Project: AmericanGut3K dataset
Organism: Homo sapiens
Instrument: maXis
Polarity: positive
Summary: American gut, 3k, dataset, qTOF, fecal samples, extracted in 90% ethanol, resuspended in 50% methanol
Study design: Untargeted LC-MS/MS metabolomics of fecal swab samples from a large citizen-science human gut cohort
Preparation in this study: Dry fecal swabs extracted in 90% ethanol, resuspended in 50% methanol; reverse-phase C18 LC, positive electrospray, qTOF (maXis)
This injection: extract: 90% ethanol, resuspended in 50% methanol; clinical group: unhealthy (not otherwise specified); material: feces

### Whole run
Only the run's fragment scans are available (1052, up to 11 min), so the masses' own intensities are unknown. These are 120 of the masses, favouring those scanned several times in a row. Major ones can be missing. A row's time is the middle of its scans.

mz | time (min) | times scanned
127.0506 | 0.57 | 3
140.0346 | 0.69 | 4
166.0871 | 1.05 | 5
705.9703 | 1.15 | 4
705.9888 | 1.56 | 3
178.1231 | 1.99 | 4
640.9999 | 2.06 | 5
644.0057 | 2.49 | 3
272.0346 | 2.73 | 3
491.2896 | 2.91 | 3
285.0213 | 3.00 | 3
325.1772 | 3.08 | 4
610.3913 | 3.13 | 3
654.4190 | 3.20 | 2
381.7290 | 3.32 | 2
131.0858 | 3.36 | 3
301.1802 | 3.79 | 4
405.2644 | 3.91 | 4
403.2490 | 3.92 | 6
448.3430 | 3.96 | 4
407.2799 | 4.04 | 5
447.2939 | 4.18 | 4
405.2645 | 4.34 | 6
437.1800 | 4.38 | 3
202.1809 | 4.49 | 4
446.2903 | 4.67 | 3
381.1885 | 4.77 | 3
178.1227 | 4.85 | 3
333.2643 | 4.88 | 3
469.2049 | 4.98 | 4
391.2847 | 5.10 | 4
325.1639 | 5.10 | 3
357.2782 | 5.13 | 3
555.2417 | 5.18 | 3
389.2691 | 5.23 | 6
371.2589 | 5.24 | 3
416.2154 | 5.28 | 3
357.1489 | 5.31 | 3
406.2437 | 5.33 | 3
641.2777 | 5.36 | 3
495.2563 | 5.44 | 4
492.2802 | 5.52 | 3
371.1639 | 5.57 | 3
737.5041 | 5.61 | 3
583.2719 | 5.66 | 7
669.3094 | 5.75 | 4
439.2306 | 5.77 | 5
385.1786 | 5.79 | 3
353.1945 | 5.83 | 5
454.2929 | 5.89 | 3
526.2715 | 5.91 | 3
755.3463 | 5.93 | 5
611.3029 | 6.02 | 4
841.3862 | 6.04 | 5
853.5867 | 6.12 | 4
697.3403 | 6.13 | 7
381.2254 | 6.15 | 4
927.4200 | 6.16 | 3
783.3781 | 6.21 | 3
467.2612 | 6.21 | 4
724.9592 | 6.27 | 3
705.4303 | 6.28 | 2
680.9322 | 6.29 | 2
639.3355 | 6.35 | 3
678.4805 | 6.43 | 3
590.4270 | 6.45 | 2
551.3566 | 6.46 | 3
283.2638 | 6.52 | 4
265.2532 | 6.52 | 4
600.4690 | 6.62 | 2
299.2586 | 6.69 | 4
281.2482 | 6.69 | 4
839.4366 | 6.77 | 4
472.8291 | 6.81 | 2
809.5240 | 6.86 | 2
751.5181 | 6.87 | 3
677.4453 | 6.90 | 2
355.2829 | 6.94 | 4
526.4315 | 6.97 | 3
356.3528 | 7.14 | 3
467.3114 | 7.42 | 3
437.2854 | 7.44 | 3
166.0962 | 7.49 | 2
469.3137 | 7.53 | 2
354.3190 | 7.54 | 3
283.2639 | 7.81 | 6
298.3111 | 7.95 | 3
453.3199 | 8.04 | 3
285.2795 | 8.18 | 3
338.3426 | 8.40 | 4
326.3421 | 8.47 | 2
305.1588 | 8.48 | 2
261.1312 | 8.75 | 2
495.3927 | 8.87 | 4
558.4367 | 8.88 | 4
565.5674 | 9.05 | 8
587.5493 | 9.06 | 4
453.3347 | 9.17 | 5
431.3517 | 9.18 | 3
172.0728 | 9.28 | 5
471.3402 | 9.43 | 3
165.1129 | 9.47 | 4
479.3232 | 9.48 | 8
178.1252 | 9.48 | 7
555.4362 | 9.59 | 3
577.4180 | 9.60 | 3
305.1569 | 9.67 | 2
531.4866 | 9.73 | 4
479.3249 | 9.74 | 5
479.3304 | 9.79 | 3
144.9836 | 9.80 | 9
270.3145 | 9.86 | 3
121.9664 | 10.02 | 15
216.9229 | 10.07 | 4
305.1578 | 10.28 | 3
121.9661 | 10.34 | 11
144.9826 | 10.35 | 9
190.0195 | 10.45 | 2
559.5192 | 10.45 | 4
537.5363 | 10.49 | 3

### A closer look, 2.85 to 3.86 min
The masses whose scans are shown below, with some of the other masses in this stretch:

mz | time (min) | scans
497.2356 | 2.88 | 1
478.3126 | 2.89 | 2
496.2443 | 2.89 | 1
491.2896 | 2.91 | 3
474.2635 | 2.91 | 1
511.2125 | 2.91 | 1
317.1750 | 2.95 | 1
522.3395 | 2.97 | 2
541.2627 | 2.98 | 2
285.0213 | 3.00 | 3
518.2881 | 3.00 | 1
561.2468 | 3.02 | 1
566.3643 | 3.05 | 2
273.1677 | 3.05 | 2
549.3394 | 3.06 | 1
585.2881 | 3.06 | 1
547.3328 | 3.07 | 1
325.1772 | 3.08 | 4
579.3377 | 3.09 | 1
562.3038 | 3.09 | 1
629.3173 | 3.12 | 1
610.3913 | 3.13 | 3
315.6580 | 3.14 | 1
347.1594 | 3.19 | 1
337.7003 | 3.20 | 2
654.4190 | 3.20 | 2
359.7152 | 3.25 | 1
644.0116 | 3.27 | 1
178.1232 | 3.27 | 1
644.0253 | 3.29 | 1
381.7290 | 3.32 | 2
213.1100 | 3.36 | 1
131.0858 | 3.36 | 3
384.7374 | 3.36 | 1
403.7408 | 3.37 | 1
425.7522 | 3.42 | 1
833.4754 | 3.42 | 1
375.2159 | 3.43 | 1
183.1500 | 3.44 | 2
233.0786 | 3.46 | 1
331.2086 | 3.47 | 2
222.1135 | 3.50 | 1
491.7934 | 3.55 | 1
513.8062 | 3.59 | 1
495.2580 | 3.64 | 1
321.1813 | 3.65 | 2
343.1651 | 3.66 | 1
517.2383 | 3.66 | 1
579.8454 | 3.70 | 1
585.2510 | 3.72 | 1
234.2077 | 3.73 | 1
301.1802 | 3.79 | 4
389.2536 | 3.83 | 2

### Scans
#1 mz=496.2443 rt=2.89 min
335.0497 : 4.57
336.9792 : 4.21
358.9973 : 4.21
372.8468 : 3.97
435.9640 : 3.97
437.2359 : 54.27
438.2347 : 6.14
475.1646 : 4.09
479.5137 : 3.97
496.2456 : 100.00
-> Formula candidates: C23H40NNaO7P+, score 0.15.

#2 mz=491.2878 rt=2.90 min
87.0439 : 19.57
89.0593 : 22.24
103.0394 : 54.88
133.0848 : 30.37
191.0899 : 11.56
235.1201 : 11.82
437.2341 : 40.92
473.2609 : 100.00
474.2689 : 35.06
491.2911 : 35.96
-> Small ions: 103.0394 C4H7O3+, 89.0593 C4H9O2+, 87.0439 C4H7O2+. Commonly read as 89.0593 (polyethylene glycol unit), though other structures fit.

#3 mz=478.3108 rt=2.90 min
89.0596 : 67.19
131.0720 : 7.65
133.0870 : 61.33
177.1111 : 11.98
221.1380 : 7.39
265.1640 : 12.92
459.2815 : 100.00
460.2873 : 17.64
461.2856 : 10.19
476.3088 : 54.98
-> Precursor loses NH3 to 461.2856. Small ions: 89.0596 C4H9O2+. Commonly read as 89.0596 (polyethylene glycol unit), though other structures fit.

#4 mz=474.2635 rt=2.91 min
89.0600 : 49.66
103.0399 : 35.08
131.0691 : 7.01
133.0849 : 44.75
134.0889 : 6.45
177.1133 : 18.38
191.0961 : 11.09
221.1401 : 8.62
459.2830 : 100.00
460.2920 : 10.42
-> Small ions: 89.0600 C4H9O2+. Commonly read as 89.0600 (polyethylene glycol unit), though other structures fit.

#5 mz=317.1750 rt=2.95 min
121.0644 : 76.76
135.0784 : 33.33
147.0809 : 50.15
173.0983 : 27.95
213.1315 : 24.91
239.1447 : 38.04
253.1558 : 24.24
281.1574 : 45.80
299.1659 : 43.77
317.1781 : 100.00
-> Unassigned.

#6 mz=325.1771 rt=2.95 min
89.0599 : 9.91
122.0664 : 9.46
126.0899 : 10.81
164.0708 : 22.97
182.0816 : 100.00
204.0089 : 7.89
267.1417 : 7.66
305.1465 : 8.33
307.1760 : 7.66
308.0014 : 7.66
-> Ion formula C16H25N2O5+; adduct and structure open. This scan alone may not settle the call. Estimated probability 0.91.
Peak assignments:
  182.0816 C9H12NO3+
  164.0708 C9H10NO2+
  89.0599 C4H9O2+

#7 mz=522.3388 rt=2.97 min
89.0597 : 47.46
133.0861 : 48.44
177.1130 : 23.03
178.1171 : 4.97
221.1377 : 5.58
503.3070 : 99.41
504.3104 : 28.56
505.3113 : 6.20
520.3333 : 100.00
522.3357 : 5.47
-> Small ions: 133.0861 C6H13O3+, 89.0597 C4H9O2+. Commonly read as 133.0861 (polyethylene glycol unit), 89.0597 (polyethylene glycol unit), though other structures fit.

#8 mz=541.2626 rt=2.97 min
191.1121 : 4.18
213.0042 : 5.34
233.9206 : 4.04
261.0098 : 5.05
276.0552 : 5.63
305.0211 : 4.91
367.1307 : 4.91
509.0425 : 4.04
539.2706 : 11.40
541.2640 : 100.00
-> Best ion formula, uncertain: C22H46KO12+. This scan alone may not settle the call.

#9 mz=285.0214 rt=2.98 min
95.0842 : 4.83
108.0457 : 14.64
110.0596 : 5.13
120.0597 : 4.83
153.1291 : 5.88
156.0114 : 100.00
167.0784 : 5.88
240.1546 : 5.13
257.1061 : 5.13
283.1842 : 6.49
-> [M+H]+ of C10H9ClN4O2S; best candidate, uncertain: Sulfachloropyridazine, Nc1ccc(S(=O)(=O)Nc2ccc(Cl)nn2)cc1. Estimated probability 0.57. Likely class: Benzene and substituted derivatives.
Peak assignments:
  156.0114 C6H6NO2S+
  110.0596 C6H8NO+
Candidates for C10H9ClN4O2S [M+H]+, with the chance of each:
  Sulfachloropyridazine, Nc1ccc(S(=O)(=O)Nc2ccc(Cl)nn2)cc1 0.57
  Sulfaclozine, Nc1ccc(S(=O)(=O)Nc2cncc(Cl)n2)cc1 0.37
  not listed 0.06

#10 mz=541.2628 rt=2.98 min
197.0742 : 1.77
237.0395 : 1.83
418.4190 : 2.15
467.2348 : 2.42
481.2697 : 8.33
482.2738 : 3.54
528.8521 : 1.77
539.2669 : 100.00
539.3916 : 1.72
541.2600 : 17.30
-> Best ion formula, uncertain: C22H46KO12+. This scan alone may not settle the call. Some main peaks are unassigned, so the spectrum may be mixed.

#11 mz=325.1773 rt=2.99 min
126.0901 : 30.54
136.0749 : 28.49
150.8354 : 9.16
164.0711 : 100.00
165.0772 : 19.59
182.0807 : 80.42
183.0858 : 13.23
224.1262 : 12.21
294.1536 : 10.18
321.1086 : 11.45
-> Best ion formula, uncertain: C16H25N2O5+. This scan alone may not settle the call. Estimated probability 0.73.
Peak assignments:
  182.0807 C9H12NO3+
  164.0711 C9H10NO2+
  136.0749 C8H10NO+
  126.0901 C7H12NO+

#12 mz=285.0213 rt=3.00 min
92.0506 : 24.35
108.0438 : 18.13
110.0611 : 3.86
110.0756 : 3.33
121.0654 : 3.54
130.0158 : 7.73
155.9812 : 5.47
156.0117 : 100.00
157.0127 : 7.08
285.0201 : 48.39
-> [M+H]+ of C10H9ClN4O2S; best candidate, uncertain: Sulfachloropyridazine, Nc1ccc(S(=O)(=O)Nc2ccc(Cl)nn2)cc1. Estimated probability 0.54. Likely class: Benzene and substituted derivatives. This scan alone may not settle the call.
Peak assignments:
  285.0201 C10H10ClN4O2S+ precursor
  156.0117 C6H6NO2S+
  130.0158 C4H5ClN3+
  108.0438 C6H6NO+
Candidates for C10H9ClN4O2S [M+H]+, with the chance of each:
  Sulfachloropyridazine, Nc1ccc(S(=O)(=O)Nc2ccc(Cl)nn2)cc1 0.54
  Sulfaclozine, Nc1ccc(S(=O)(=O)Nc2cncc(Cl)n2)cc1 0.33
  sulfachlorpyrazine, Nc1ccc(S(=O)(=O)Nc2cnc(Cl)cn2)cc1 0.03
  not listed 0.10

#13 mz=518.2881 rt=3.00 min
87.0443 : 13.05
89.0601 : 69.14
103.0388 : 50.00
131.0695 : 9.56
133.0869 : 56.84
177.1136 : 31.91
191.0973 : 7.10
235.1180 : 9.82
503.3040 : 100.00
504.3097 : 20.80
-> Small ions: 103.0388 C4H7O3+, 89.0601 C4H9O2+, 87.0443 C4H7O2+. Commonly read as 89.0601 (polyethylene glycol unit), though other structures fit.

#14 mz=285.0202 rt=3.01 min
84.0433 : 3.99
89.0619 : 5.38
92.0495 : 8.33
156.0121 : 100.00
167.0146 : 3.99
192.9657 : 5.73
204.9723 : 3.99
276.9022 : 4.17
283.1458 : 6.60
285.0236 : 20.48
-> Likely Sulfachloropyridazine, Nc1ccc(S(=O)(=O)Nc2ccc(Cl)nn2)cc1 (C10H9ClN4O2S, [M+H]+).

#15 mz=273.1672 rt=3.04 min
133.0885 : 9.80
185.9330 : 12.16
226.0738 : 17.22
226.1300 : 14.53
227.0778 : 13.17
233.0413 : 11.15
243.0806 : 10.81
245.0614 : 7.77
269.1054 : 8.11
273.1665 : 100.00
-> Best ion formula, uncertain: C12H26NaO5+. This scan alone may not settle the call.

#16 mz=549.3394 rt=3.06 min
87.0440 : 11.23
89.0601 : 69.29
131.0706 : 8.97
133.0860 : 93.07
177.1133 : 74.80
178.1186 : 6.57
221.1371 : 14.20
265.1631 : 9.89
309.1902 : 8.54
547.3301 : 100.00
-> Small ions: 133.0860 C6H13O3+, 131.0706 C6H11O3+, 89.0601 C4H9O2+, 87.0440 C4H7O2+. Commonly read as 133.0860 (polyethylene glycol unit), 89.0601 (polyethylene glycol unit), though other structures fit.

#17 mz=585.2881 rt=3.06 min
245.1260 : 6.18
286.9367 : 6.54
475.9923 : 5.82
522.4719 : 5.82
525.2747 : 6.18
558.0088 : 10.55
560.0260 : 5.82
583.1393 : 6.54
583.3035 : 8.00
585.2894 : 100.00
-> Best ion formula, uncertain: C24H50KO13+. This scan alone may not settle the call.

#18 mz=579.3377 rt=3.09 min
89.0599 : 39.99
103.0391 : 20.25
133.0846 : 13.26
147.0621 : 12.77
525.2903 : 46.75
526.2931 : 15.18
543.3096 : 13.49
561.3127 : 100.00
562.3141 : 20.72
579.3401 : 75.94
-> Small ions: 103.0391 C4H7O3+, 89.0599 C4H9O2+. Commonly read as 89.0599 (polyethylene glycol unit), though other structures fit.

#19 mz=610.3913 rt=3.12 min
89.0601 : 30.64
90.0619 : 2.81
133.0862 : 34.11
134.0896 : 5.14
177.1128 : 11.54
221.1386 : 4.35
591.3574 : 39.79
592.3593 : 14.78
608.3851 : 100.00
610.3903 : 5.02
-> Small ions: 133.0862 C6H13O3+, 89.0601 C4H9O2+. Commonly read as 133.0862 (polyethylene glycol unit), 89.0601 (polyethylene glycol unit), though other structures fit.

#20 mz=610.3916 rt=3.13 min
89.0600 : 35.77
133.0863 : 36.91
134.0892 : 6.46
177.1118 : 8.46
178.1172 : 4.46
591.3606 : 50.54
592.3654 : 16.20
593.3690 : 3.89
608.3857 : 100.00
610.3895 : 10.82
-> [M+NH4]+ of C26H54O14; best candidate, uncertain: HO-PEG13-OH, OCCOCCOCCOCCOCCOCCOCCOCCOCCOCCOCCOCCOCCO. What was isolated is the M+2 isotope of that ion. Estimated probability 0.53.

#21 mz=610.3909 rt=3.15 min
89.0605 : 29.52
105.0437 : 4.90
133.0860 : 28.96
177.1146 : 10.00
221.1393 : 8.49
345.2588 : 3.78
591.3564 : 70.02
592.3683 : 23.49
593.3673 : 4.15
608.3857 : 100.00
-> Small ions: 133.0860 C6H13O3+, 89.0605 C4H9O2+. Commonly read as 133.0860 (polyethylene glycol unit), 89.0605 (polyethylene glycol unit), though other structures fit.

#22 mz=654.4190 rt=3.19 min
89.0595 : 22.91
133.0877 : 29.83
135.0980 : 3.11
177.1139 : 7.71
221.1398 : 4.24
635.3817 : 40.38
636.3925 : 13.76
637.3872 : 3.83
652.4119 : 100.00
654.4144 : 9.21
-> Best ion formula, uncertain: C28H62NO15+. What was isolated is the M+2 isotope of that ion. Estimated probability 0.64.

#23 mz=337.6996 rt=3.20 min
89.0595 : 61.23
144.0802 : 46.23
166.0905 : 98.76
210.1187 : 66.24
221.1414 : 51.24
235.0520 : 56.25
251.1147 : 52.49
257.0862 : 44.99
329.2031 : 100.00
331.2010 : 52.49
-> Small ions: 89.0595 C4H9O2+. Commonly read as 89.0595 (polyethylene glycol unit), though other structures fit.

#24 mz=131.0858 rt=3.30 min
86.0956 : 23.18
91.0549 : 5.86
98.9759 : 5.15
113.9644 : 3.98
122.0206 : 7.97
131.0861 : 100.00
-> Small ions: 91.0549 C7H7+. Commonly read as 91.0549 (benzyl or tropylium), though other structures fit.

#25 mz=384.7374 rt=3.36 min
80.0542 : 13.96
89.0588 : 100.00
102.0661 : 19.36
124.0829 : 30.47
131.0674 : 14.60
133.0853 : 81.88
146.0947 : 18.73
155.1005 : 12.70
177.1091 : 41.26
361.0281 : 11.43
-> Small ions: 89.0588 C4H9O2+. Commonly read as 89.0588 (polyethylene glycol unit), though other structures fit.

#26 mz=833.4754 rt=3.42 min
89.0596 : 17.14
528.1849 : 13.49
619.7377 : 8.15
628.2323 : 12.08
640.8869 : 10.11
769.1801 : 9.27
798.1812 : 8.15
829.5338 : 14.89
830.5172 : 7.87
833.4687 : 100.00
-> Best ion formula, uncertain: C36H74NaO19+. This ion alone may not settle the call.

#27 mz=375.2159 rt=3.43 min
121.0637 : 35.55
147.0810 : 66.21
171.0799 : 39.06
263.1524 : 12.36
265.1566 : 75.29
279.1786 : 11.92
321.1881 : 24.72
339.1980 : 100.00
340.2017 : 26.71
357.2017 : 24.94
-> C22H31O5+; most likely C22H30O5 as [M+H]+. No structure assigned. Estimated probability 0.84. Likely class: Steroids and steroid derivatives.
Peak assignments:
  265.1566 C19H21O+
  171.0799 C12H11O+
  147.0810 C10H11O+
  121.0637 C8H9O+
Candidates for C22H30O5 [M+H]+, with the chance of each:
  Bendigole D, CC(C(=O)O)C1CCC2C3C(O)CC4=CC(=O)C=CC4(C)C3CC(O)C12C 0.17
  CC12C=CC(=O)C=C1CCC1C2C(O)CC2(C)C1CCC2(O)CC(=O)CO 0.06
  CC1CC2C3CCC4=CC(=O)C=CC4(C)C3C(O)CC2(C)C1(O)C(=O)CO 0.05
  CC(O)C(=O)C1(O)CCC2C3CCC4=CC(=O)C=CC4(C)C3C(O)CC21C 0.05
  not listed 0.67

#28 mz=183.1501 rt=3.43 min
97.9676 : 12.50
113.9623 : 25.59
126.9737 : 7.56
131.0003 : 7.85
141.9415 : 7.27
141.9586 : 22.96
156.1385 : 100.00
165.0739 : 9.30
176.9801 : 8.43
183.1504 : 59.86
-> Precursor loses HCN to 156.1385. Small ions: 156.1385 C9H18NO+.

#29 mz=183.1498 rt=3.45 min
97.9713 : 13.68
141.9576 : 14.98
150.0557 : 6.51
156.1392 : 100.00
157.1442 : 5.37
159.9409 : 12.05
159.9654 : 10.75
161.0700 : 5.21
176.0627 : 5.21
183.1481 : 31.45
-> Ion formula C10H19N2O+; adduct and structure open. This scan alone may not settle the call.

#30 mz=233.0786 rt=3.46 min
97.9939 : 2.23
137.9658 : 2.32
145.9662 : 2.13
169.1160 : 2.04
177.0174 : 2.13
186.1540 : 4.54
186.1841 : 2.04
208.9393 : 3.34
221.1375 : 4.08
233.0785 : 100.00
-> Best ion formula, uncertain: C11H14NaO4+. This scan alone may not settle the call.

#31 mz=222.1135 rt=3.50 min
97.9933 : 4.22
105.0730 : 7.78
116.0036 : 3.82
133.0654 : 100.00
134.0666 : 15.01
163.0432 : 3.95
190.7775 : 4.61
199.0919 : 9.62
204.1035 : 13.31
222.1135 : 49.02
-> Best ion formula, uncertain: C12H16NO3+. This spectrum alone may not be enough to confirm it. Estimated probability 0.64.
Peak assignments:
  222.1135 C12H16NO3+ precursor
  133.0654 C9H9O+ (loss of C3H7NO2)

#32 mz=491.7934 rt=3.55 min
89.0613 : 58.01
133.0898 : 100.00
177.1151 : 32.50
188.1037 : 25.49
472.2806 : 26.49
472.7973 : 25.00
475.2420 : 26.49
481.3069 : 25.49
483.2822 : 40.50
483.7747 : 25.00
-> No annotation.

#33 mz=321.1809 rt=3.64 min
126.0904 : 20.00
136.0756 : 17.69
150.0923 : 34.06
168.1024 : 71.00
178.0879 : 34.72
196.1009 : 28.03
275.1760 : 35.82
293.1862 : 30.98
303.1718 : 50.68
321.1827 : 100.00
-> Precursor loses CO to 293.1862, CH2O2 to 275.1760. Small ions: 168.1024 C9H14NO2+.

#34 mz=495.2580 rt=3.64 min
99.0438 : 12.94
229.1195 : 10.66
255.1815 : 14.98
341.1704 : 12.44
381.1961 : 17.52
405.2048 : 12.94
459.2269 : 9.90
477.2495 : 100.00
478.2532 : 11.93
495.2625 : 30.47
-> C26H39O9+; most likely C26H38O9 as [M+H]+. No structure assigned. This scan alone may not settle the call. Estimated probability 0.75.
Peak assignments:
  495.2625 C26H39O9+ precursor
  477.2495 C26H37O8+ (loss of H2O)
  405.2048 C26H29O4+
  99.0438 C5H7O2+

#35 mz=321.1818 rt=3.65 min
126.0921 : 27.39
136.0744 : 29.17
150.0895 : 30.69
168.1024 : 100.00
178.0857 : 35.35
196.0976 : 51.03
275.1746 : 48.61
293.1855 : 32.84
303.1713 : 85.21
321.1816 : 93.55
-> C17H25N2O4+; most likely C17H24N2O4 as [M+H]+. No structure assigned. Estimated probability 0.89.
Peak assignments:
  321.1816 C17H25N2O4+ precursor
  303.1713 C17H23N2O3+ (loss of H2O)
  293.1855 C16H25N2O3+ (loss of CO)
  275.1746 C16H23N2O2+ (loss of CH2O2)
  196.0976 C10H14NO3+
  178.0857 C10H12NO2+
  168.1024 C9H14NO2+
  136.0744 C8H10NO+
  126.0921 C7H12NO+

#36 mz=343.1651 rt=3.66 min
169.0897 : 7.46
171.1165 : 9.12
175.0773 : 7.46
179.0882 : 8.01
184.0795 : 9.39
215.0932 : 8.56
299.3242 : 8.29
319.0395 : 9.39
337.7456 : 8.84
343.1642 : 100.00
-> Elutes with scan 35, and together they fit one molecule, C17H24N2O4, as [M+H]+ there and [M+Na]+ here. That would make the ion C17H24N2NaO4+.

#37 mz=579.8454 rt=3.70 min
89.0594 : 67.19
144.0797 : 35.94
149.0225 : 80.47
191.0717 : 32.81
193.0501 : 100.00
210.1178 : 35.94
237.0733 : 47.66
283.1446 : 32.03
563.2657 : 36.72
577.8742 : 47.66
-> Small ions: 144.0797 C10H10N+, 89.0594 C4H9O2+. Commonly read as 89.0594 (polyethylene glycol unit), though other structures fit.

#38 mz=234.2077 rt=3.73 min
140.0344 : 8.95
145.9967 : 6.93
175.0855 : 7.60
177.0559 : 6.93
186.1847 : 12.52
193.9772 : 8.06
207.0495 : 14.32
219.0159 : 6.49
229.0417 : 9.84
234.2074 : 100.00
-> Ion formula C12H28NO3+; adduct and structure open. This scan alone may not settle the call.

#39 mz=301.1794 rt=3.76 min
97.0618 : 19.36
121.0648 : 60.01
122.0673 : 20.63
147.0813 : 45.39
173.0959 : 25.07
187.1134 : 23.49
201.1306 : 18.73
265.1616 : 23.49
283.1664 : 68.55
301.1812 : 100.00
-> Ion formula C19H25O3+; adduct and structure open.

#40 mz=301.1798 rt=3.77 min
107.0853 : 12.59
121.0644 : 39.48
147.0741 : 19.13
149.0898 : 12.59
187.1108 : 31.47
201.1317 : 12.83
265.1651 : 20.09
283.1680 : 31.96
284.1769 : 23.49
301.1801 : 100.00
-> Ion formula C19H25O3+; adduct and structure open.

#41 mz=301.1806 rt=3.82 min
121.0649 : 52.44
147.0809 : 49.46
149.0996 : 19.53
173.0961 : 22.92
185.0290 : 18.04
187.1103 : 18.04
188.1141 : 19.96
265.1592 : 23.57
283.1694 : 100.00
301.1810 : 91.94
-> Ion formula C19H25O3+; adduct and structure open. Estimated probability 0.99.
Peak assignments:
  301.1810 C19H25O3+ precursor
  283.1694 C19H23O2+ (loss of H2O)
  265.1592 C19H21O+ (loss of 2 H2O)
  187.1103 C13H15O+
  173.0961 C12H13O+
  147.0809 C10H11O+
  121.0649 C8H9O+
Candidates for C19H24O3 [M+H]+, with the chance of each:
  CC12C=CC(=O)C=C1CCC1C2C(O)CC2(C)C(=O)CCC12 0.16
  9alpha-hydroxyandrosta-1,4-diene-3,17-dione, CC12CCC3(O)C(CCC4=CC(=O)C=CC43C)C1CCC2=O 0.13
  14-Hydroxyandrosta-1,4-diene-3,17-dione, CC12C=CC(=O)C=C1CCC1C2CCC2(C)C(=O)CCC12O 0.05
  Testolactone, CC12CCC3C(CCC4=CC(=O)C=CC43C)C1CCC(=O)O2 0.05
  not listed 0.61

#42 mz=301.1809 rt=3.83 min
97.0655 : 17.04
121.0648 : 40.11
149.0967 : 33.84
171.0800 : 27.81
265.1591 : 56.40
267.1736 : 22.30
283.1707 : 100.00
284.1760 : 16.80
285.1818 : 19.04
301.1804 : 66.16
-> C19H25O3+; most likely C19H24O3 as [M+H]+. No structure assigned.

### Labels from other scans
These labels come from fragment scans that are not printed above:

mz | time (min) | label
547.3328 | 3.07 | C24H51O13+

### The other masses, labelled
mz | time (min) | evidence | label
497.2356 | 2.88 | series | probably an ethoxylated polymer, in a series 44.026 Da apart in neutral mass
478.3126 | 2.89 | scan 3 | unassigned
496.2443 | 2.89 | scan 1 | unassigned
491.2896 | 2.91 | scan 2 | unassigned
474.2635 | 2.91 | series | probably an ethoxylated polymer, in a series 44.026 Da apart in neutral mass
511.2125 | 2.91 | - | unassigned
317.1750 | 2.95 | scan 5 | unassigned
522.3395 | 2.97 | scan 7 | unassigned
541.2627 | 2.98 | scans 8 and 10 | tentatively C22H46KO12+, in a PEG-type series, so probably a contaminant
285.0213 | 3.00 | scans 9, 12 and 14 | likely Sulfachloropyridazine, C10H9ClN4O2S [M+H]+, often an added standard
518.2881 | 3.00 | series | probably an ethoxylated polymer, in a series 44.026 Da apart in neutral mass
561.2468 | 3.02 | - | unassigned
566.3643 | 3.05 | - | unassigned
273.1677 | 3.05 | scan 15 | tentatively C12H26NaO5+
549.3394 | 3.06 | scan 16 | unassigned
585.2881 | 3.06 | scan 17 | tentatively C24H50KO13+, in a PEG-type series, so probably a contaminant
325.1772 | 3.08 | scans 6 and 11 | probably C16H25N2O5+
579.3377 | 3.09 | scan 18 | unassigned
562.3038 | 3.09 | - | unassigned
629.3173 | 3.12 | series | probably an ethoxylated polymer, in a series 44.026 Da apart in neutral mass
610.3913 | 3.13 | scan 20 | perhaps an isotope peak of C26H58NO14+
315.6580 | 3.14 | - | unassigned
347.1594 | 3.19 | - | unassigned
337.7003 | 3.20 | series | probably an ethoxylated polymer, in a series 44.026 Da apart in neutral mass
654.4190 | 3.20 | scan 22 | perhaps an isotope peak of C28H62NO15+
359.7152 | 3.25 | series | probably an ethoxylated polymer, in a series 44.026 Da apart in neutral mass
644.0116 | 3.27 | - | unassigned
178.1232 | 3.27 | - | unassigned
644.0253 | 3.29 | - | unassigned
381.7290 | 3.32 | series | probably an ethoxylated polymer, in a series 44.026 Da apart in neutral mass
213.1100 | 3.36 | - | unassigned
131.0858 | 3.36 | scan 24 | unassigned
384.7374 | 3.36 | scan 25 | unassigned
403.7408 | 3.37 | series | probably an ethoxylated polymer, in a series 44.026 Da apart in neutral mass
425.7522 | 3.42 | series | probably an ethoxylated polymer, in a series 44.026 Da apart in neutral mass
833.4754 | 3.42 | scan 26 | tentatively C36H74NaO19+
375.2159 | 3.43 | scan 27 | probably C22H30O5 [M+H]+
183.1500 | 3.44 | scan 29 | probably C10H19N2O+
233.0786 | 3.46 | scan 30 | tentatively C11H14NaO4+
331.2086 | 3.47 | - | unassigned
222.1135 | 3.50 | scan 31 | tentatively C12H16NO3+
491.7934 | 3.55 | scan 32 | unassigned
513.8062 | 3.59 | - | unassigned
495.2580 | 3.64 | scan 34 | probably C26H38O9 [M+H]+
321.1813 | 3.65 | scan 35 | probably C17H24N2O4 [M+H]+
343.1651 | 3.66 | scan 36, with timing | probably [M+Na]+ of the molecule that gives 321.1813 (C17H24N2O4)
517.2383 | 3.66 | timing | probably [M+Na]+ of the molecule that gives 495.2580 (C26H38O9)
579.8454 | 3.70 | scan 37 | unassigned
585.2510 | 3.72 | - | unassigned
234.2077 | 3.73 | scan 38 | probably C12H28NO3+
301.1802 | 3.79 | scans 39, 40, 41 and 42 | probably C19H24O3 [M+H]+
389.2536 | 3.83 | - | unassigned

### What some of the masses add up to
- At 3.64 min, 2 masses probably come from one molecule, C26H38O9: 495.2580 [M+H]+ and 517.2383 [M+Na]+.
- At 3.65 min, 2 masses probably come from one molecule, C17H24N2O4: 321.1813 [M+H]+ and 343.1651 [M+Na]+.